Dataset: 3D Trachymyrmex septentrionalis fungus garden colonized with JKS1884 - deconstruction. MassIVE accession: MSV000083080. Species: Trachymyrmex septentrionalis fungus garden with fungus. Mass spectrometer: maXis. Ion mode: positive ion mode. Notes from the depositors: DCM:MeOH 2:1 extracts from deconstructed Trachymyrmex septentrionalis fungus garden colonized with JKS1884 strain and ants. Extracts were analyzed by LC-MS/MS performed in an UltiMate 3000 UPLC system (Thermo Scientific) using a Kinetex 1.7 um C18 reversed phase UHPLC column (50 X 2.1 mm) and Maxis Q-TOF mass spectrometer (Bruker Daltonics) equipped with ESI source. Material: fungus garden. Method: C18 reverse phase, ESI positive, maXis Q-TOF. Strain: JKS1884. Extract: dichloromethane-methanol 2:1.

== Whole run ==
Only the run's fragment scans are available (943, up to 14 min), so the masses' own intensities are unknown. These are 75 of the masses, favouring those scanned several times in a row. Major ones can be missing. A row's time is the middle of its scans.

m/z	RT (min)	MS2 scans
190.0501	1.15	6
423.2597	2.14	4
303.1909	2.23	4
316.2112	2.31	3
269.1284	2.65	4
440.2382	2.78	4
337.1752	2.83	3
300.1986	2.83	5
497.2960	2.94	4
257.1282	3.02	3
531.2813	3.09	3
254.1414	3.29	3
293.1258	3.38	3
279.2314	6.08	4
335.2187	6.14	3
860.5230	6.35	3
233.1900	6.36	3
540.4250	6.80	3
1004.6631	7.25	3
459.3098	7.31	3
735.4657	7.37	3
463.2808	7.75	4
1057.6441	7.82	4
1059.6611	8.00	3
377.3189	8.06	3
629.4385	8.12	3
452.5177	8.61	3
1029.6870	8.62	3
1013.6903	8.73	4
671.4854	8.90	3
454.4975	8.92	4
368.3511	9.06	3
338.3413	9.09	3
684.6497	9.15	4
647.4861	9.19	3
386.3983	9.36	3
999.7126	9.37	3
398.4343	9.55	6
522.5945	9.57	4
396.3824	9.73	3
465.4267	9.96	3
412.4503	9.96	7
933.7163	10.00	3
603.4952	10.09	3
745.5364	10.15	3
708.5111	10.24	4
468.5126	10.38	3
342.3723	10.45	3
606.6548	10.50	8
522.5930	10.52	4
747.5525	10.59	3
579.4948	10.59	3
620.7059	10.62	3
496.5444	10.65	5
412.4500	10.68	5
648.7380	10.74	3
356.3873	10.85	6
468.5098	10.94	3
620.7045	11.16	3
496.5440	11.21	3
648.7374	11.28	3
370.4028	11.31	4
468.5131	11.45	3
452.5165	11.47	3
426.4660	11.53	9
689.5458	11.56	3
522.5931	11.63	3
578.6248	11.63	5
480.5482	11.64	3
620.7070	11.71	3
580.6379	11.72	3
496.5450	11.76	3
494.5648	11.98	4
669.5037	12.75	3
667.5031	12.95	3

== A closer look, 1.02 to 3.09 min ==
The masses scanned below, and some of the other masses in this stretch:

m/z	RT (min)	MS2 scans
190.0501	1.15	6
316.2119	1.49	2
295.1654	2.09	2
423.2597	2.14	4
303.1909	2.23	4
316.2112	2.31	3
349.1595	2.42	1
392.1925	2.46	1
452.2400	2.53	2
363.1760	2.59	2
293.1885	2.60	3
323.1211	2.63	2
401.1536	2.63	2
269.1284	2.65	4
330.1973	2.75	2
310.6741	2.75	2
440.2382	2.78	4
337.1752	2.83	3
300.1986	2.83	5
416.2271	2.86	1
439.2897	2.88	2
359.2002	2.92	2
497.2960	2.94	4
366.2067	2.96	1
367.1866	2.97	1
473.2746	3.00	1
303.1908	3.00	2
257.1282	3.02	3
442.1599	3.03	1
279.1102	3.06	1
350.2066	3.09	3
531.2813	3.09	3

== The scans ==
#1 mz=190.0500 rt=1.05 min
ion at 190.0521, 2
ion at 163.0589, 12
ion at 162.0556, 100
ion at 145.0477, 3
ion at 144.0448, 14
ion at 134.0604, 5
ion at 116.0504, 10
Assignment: Likely Kynurenic acid, O=C(O)c1cc(=O)c2ccccc2[nH]1 (C10H7NO3, [M+H]+). Estimated probability 0.80. Class: Quinolines and derivatives.
Annotated peaks: m/z 190.0521 C10H8NO3+ (precursor); m/z 162.0556 C9H8NO2+ (CO lost); m/z 144.0448 C9H6NO+ (CH2O2 lost); m/z 134.0604 C8H8NO+ (C2O2 lost); m/z 116.0504 C8H6N+ (C2H2O3 lost)
Candidates for C10H7NO3 [M+H]+, with the chance of each: Kynurenic acid, O=C(O)c1cc(=O)c2ccccc2[nH]1 0.80; 8-hydroxy-2-quinolinecarboxylic acid, O=C(O)c1ccc2cccc(O)c2n1 0.05; other 0.15

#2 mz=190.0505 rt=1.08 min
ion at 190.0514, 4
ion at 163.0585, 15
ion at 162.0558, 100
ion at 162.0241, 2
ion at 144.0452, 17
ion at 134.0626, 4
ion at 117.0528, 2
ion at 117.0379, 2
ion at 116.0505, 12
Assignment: Likely Kynurenic acid, O=C(O)c1cc(=O)c2ccccc2[nH]1 (C10H7NO3, [M+H]+). Estimated probability 0.80. Class: Quinolines and derivatives.
Annotated peaks: m/z 190.0514 C10H8NO3+ (precursor); m/z 162.0558 C9H8NO2+ (CO lost); m/z 144.0452 C9H6NO+ (CH2O2 lost); m/z 116.0505 C8H6N+ (C2H2O3 lost)
Candidates for C10H7NO3 [M+H]+, with the chance of each: Kynurenic acid, O=C(O)c1cc(=O)c2ccccc2[nH]1 0.80; 8-hydroxy-2-quinolinecarboxylic acid, O=C(O)c1ccc2cccc(O)c2n1 0.05; other 0.15

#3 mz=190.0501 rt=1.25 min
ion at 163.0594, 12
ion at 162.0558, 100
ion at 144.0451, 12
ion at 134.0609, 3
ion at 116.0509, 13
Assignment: Likely Kynurenic acid, O=C(O)c1cc(=O)c2ccccc2[nH]1 (C10H7NO3, [M+H]+). Estimated probability 0.80. Class: Quinolines and derivatives.
Annotated peaks: m/z 162.0558 C9H8NO2+ (CO lost); m/z 144.0451 C9H6NO+ (CH2O2 lost)
Candidates for C10H7NO3 [M+H]+, with the chance of each: Kynurenic acid, O=C(O)c1cc(=O)c2ccccc2[nH]1 0.80; 8-hydroxy-2-quinolinecarboxylic acid, O=C(O)c1ccc2cccc(O)c2n1 0.05; other 0.15

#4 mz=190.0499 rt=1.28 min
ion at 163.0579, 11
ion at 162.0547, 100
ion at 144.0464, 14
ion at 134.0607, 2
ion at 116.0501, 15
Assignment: Likely Kynurenic acid, O=C(O)c1cc(=O)c2ccccc2[nH]1 (C10H7NO3, [M+H]+). Estimated probability 0.80.
Annotated peaks: m/z 162.0547 C9H8NO2+ (CO lost); m/z 116.0501 C8H6N+ (C2H2O3 lost)
Candidates for C10H7NO3 [M+H]+, with the chance of each: Kynurenic acid, O=C(O)c1cc(=O)c2ccccc2[nH]1 0.80; 8-hydroxy-2-quinolinecarboxylic acid, O=C(O)c1ccc2cccc(O)c2n1 0.05; other 0.15

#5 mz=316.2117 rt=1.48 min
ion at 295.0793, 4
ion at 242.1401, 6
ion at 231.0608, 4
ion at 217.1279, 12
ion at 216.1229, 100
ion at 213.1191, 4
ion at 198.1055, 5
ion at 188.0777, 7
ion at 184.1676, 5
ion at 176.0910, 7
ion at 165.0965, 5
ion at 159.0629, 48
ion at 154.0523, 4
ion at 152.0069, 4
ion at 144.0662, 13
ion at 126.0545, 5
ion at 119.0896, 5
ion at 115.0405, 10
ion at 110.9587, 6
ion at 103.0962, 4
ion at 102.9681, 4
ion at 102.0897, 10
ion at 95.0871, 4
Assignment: Ion C16H30NO5+, likely [M+H]+ of C16H29NO5; structure open. A better scan would help confirm this. Estimated probability 0.77.
Annotated peaks: m/z 242.1401 C12H20NO4+ (C4H10O lost); m/z 216.1229 C10H18NO4+; m/z 144.0662 C6H10NO3+; m/z 126.0545 C6H8NO2+
Candidates for C16H29NO5 [M+H]+, with the chance of each: COC(=O)CCC(=O)OCCN1C(C)(C)CC(O)CC1(C)C 0.28; C=C(CC(=O)OC)OOCCN1C(C)(C)CC(O)CC1(C)C 0.13; other 0.59

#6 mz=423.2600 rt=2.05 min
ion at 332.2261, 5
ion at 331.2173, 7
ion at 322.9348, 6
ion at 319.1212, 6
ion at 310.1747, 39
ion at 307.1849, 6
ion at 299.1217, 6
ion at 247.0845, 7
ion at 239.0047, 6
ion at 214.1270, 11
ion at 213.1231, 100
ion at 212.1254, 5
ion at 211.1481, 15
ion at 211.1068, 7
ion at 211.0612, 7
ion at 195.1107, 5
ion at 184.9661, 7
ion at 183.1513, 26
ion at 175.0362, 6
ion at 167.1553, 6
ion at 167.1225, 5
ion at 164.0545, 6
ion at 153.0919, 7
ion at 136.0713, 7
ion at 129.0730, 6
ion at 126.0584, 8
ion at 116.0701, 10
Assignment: Ion C21H35N4O5+, likely [M+H]+ of C21H34N4O5; structure open. Estimated probability 0.93. Class: Polypeptides. A better scan would help confirm this.
Annotated peaks: m/z 213.1231 C10H17N2O3+; m/z 212.1254 C6H18N3O5+; m/z 211.1481 C16H19+; m/z 175.0362 C5H7N2O5+; m/z 167.1553 C10H19N2+; m/z 153.0919 C9H13O2+; m/z 136.0713 C3H10N3O3+; m/z 116.0701 C5H10NO2+
Candidates for C21H34N4O5 [M+H]+, with the chance of each: CC(C)CC(N)C(=O)N1CCCC1C(=O)N1CCCC1C(=O)N1CCCC1C(=O)O (in silico) 0.11; CCC(C)C(N)C(=O)N1CCCC1C(=O)N1CCCC1C(=O)N1CCCC1C(=O)O (in silico) 0.08; other 0.81

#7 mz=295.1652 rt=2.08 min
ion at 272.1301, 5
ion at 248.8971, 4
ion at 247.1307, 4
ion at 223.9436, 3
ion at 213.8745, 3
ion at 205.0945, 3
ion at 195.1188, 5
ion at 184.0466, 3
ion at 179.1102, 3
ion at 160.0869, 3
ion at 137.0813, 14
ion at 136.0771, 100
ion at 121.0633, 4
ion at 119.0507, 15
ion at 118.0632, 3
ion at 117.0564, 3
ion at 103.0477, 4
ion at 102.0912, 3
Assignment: Ion C15H23N2O4+, likely [M+H]+ of C15H22N2O4; structure open. Estimated probability 0.90. Class: Carboxylic acids and derivatives. A better scan would help confirm this.
Annotated peaks: m/z 136.0771 C8H10NO+

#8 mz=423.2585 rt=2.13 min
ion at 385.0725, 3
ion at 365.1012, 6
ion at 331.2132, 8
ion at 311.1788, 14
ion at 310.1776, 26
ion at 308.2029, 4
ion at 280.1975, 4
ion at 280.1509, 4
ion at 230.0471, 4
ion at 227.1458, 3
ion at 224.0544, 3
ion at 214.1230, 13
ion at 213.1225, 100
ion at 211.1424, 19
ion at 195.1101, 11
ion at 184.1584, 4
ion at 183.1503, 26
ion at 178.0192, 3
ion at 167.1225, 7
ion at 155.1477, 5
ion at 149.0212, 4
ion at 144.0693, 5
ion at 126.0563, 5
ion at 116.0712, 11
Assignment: Composition C21H35N4O5+; not identified further. A better scan would help confirm this.

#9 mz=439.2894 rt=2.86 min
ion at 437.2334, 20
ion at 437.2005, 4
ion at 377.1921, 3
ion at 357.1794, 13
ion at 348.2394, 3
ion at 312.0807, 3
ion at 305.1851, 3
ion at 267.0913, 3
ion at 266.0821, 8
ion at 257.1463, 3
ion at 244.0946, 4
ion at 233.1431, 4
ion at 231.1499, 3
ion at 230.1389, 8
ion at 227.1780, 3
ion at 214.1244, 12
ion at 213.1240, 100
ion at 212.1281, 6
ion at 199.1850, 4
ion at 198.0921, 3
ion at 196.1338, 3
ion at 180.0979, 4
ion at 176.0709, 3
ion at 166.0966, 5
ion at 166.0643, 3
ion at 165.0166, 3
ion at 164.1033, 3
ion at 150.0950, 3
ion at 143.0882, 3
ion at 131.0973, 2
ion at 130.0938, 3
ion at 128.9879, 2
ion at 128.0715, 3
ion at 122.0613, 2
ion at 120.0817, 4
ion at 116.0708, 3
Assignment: Best ion formula, uncertain: C22H39N4O5+. A better scan would help confirm this. Estimated probability 0.81.
Annotated peaks: m/z 244.0946 C9H14N3O5+; m/z 230.1389 C11H20NO4+; m/z 213.1240 C10H17N2O3+; m/z 212.1281 C11H18NO3+
Candidates for C22H38N4O5 [M+H]+, with the chance of each: CCC(C)C(N)C(=O)NC(CC(C)C)C(=O)N1CCCC1C(=O)N1CCCC1C(=O)O 0.14; CC(C)CC(N)C(=O)NC(CC(C)C)C(=O)N1CCCC1C(=O)N1CCCC1C(=O)O (in silico) 0.03; other 0.83

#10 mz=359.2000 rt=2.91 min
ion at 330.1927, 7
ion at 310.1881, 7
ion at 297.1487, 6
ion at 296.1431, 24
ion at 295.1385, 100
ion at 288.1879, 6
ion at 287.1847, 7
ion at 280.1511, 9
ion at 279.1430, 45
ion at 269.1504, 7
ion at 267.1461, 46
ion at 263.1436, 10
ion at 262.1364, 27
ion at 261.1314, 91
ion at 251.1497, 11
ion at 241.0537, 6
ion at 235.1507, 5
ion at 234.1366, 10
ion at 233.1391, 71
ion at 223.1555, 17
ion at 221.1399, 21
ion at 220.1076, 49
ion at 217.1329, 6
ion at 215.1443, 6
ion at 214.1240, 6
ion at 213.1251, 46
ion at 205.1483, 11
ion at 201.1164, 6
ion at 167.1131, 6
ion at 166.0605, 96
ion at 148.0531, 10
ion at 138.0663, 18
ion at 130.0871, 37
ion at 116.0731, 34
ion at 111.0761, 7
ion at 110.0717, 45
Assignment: Fragments with one fitting formula: 138.0663 C6H8N3O+, 130.0871 C6H12NO2+.

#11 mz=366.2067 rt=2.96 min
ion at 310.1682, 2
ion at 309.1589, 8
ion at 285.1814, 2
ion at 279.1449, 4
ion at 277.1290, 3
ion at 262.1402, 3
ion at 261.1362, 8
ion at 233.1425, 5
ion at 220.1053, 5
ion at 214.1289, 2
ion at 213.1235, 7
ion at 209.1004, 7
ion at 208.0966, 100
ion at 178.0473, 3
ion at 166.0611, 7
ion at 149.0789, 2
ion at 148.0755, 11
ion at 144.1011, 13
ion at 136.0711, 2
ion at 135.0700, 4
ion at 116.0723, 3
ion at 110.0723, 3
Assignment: Ion C23H28NO3+, likely [M+H]+ of C23H27NO3; structure open. A better scan would help confirm this. Estimated probability 0.72.
Annotated peaks: m/z 208.0966 C11H14NO3+; m/z 148.0755 C9H10NO+

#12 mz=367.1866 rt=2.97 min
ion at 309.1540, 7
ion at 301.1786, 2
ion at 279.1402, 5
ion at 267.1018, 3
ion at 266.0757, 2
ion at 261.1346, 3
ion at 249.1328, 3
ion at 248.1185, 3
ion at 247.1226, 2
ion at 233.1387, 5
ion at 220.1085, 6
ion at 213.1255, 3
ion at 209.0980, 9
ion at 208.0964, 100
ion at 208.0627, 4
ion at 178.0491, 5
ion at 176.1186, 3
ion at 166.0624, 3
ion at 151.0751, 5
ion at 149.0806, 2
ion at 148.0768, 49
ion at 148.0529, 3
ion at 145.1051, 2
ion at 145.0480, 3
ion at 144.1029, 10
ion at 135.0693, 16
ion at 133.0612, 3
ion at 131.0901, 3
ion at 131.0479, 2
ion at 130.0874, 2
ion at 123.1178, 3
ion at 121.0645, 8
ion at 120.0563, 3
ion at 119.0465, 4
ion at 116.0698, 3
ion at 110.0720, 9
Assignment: Ion C18H27N2O6+, likely [M+H]+ of C18H26N2O6; structure open. Estimated probability 0.86.
Annotated peaks: m/z 233.1387 C11H21O5+; m/z 208.0964 C11H14NO3+; m/z 151.0751 C9H11O2+; m/z 148.0768 C9H10NO+; m/z 144.1029 C7H14NO2+; m/z 121.0645 C8H9O+

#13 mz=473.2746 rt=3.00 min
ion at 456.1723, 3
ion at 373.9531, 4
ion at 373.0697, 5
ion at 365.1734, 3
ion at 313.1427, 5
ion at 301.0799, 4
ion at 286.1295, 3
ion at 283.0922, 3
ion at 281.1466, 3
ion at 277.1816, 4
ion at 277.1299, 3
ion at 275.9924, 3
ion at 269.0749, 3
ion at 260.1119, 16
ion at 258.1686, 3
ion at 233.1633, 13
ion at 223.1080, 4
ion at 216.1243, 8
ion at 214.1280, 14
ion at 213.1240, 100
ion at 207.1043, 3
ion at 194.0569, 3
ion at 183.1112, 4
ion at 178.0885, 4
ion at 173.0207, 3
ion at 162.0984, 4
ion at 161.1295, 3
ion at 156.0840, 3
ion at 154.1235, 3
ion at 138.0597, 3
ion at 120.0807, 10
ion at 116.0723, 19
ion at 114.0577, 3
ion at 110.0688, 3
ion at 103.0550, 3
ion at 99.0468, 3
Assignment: Ion C25H37N4O5+, likely [M+H]+ of C25H36N4O5; structure open. Estimated probability 0.89. Class: Polypeptides.
Annotated peaks: m/z 260.1119 C9H16N4O5+•; m/z 216.1243 C10H18NO4+; m/z 213.1240 C10H17N2O3+; m/z 120.0807 C8H10N+
Candidates for C25H36N4O5 [M+H]+, with the chance of each: Ile-Phe-Pro-Pro, CCC(C)C(N)C(=O)NC(Cc1ccccc1)C(=O)N1CCCC1C(=O)N1CCCC1C(=O)O 0.11; CCC(C)C(NC(=O)C(N)Cc1ccccc1)C(=O)N1CCCC1C(=O)N1CCCC1C(=O)O (in silico) 0.11; CC(C)CC(NC(=O)C(N)Cc1ccccc1)C(=O)N1CCCC1C(=O)N1CCCC1C(=O)O (in silico) 0.09; other 0.69

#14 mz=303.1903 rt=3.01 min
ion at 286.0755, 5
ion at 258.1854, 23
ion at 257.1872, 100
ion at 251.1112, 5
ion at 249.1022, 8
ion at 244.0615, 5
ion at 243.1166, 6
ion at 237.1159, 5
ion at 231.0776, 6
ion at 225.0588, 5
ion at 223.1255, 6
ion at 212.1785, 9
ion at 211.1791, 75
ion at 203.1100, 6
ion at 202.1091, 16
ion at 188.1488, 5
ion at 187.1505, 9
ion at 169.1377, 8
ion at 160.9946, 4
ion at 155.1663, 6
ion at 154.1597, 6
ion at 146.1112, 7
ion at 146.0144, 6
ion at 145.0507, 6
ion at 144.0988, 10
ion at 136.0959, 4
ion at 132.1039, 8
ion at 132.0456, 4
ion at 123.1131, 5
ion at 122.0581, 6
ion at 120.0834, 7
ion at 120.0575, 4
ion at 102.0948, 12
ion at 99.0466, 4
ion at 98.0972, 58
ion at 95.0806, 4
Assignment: Ion C14H27N2O5+, likely [M+H]+ of C14H26N2O5; structure open. Estimated probability 0.80. Class: Carboxylic acids and derivatives.
Annotated peaks: m/z 257.1872 C13H25N2O3+ (CH2O2 lost); m/z 202.1091 C9H16NO4+; m/z 154.1597 C10H20N+; m/z 145.0507 C6H9O4+; m/z 132.0456 C8H6NO+; m/z 98.0972 C6H12N+

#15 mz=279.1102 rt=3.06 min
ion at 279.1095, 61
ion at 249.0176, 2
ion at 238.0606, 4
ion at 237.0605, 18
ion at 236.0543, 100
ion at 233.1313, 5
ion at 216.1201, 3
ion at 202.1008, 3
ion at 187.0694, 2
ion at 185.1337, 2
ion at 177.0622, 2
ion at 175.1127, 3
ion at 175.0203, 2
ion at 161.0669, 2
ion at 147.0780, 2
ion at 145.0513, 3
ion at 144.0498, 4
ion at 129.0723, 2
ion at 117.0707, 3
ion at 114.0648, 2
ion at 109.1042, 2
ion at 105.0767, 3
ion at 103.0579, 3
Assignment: Composition C15H16N2NaO2+; not identified further. Another ion of the same compound would help confirm this.

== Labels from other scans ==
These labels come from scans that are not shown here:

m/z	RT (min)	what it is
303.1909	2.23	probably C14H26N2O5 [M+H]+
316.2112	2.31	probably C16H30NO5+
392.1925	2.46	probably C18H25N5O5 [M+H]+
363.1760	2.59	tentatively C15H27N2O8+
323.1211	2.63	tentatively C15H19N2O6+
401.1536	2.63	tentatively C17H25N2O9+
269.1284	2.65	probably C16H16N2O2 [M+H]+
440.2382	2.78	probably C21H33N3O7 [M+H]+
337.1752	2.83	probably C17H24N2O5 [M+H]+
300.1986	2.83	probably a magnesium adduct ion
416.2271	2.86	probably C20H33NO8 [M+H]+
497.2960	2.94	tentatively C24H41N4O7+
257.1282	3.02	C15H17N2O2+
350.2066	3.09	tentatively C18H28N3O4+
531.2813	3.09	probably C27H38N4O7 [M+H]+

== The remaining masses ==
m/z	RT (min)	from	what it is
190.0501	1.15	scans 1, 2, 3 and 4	likely Kynurenic acid, C10H7NO3 [M+H]+
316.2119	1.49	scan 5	probably C16H29NO5 [M+H]+
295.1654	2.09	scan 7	probably C15H22N2O4 [M+H]+
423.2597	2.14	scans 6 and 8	probably C21H34N4O5 [M+H]+
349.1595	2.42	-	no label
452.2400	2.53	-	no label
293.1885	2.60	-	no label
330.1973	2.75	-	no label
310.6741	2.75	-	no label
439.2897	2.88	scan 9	tentatively C22H39N4O5+
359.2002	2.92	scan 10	no label
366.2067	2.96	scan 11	probably C23H27NO3 [M+H]+
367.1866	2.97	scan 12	probably C18H26N2O6 [M+H]+
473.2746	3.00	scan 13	probably C25H36N4O5 [M+H]+
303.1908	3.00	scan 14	probably C14H26N2O5 [M+H]+
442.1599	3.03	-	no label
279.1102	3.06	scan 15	probably C15H16N2NaO2+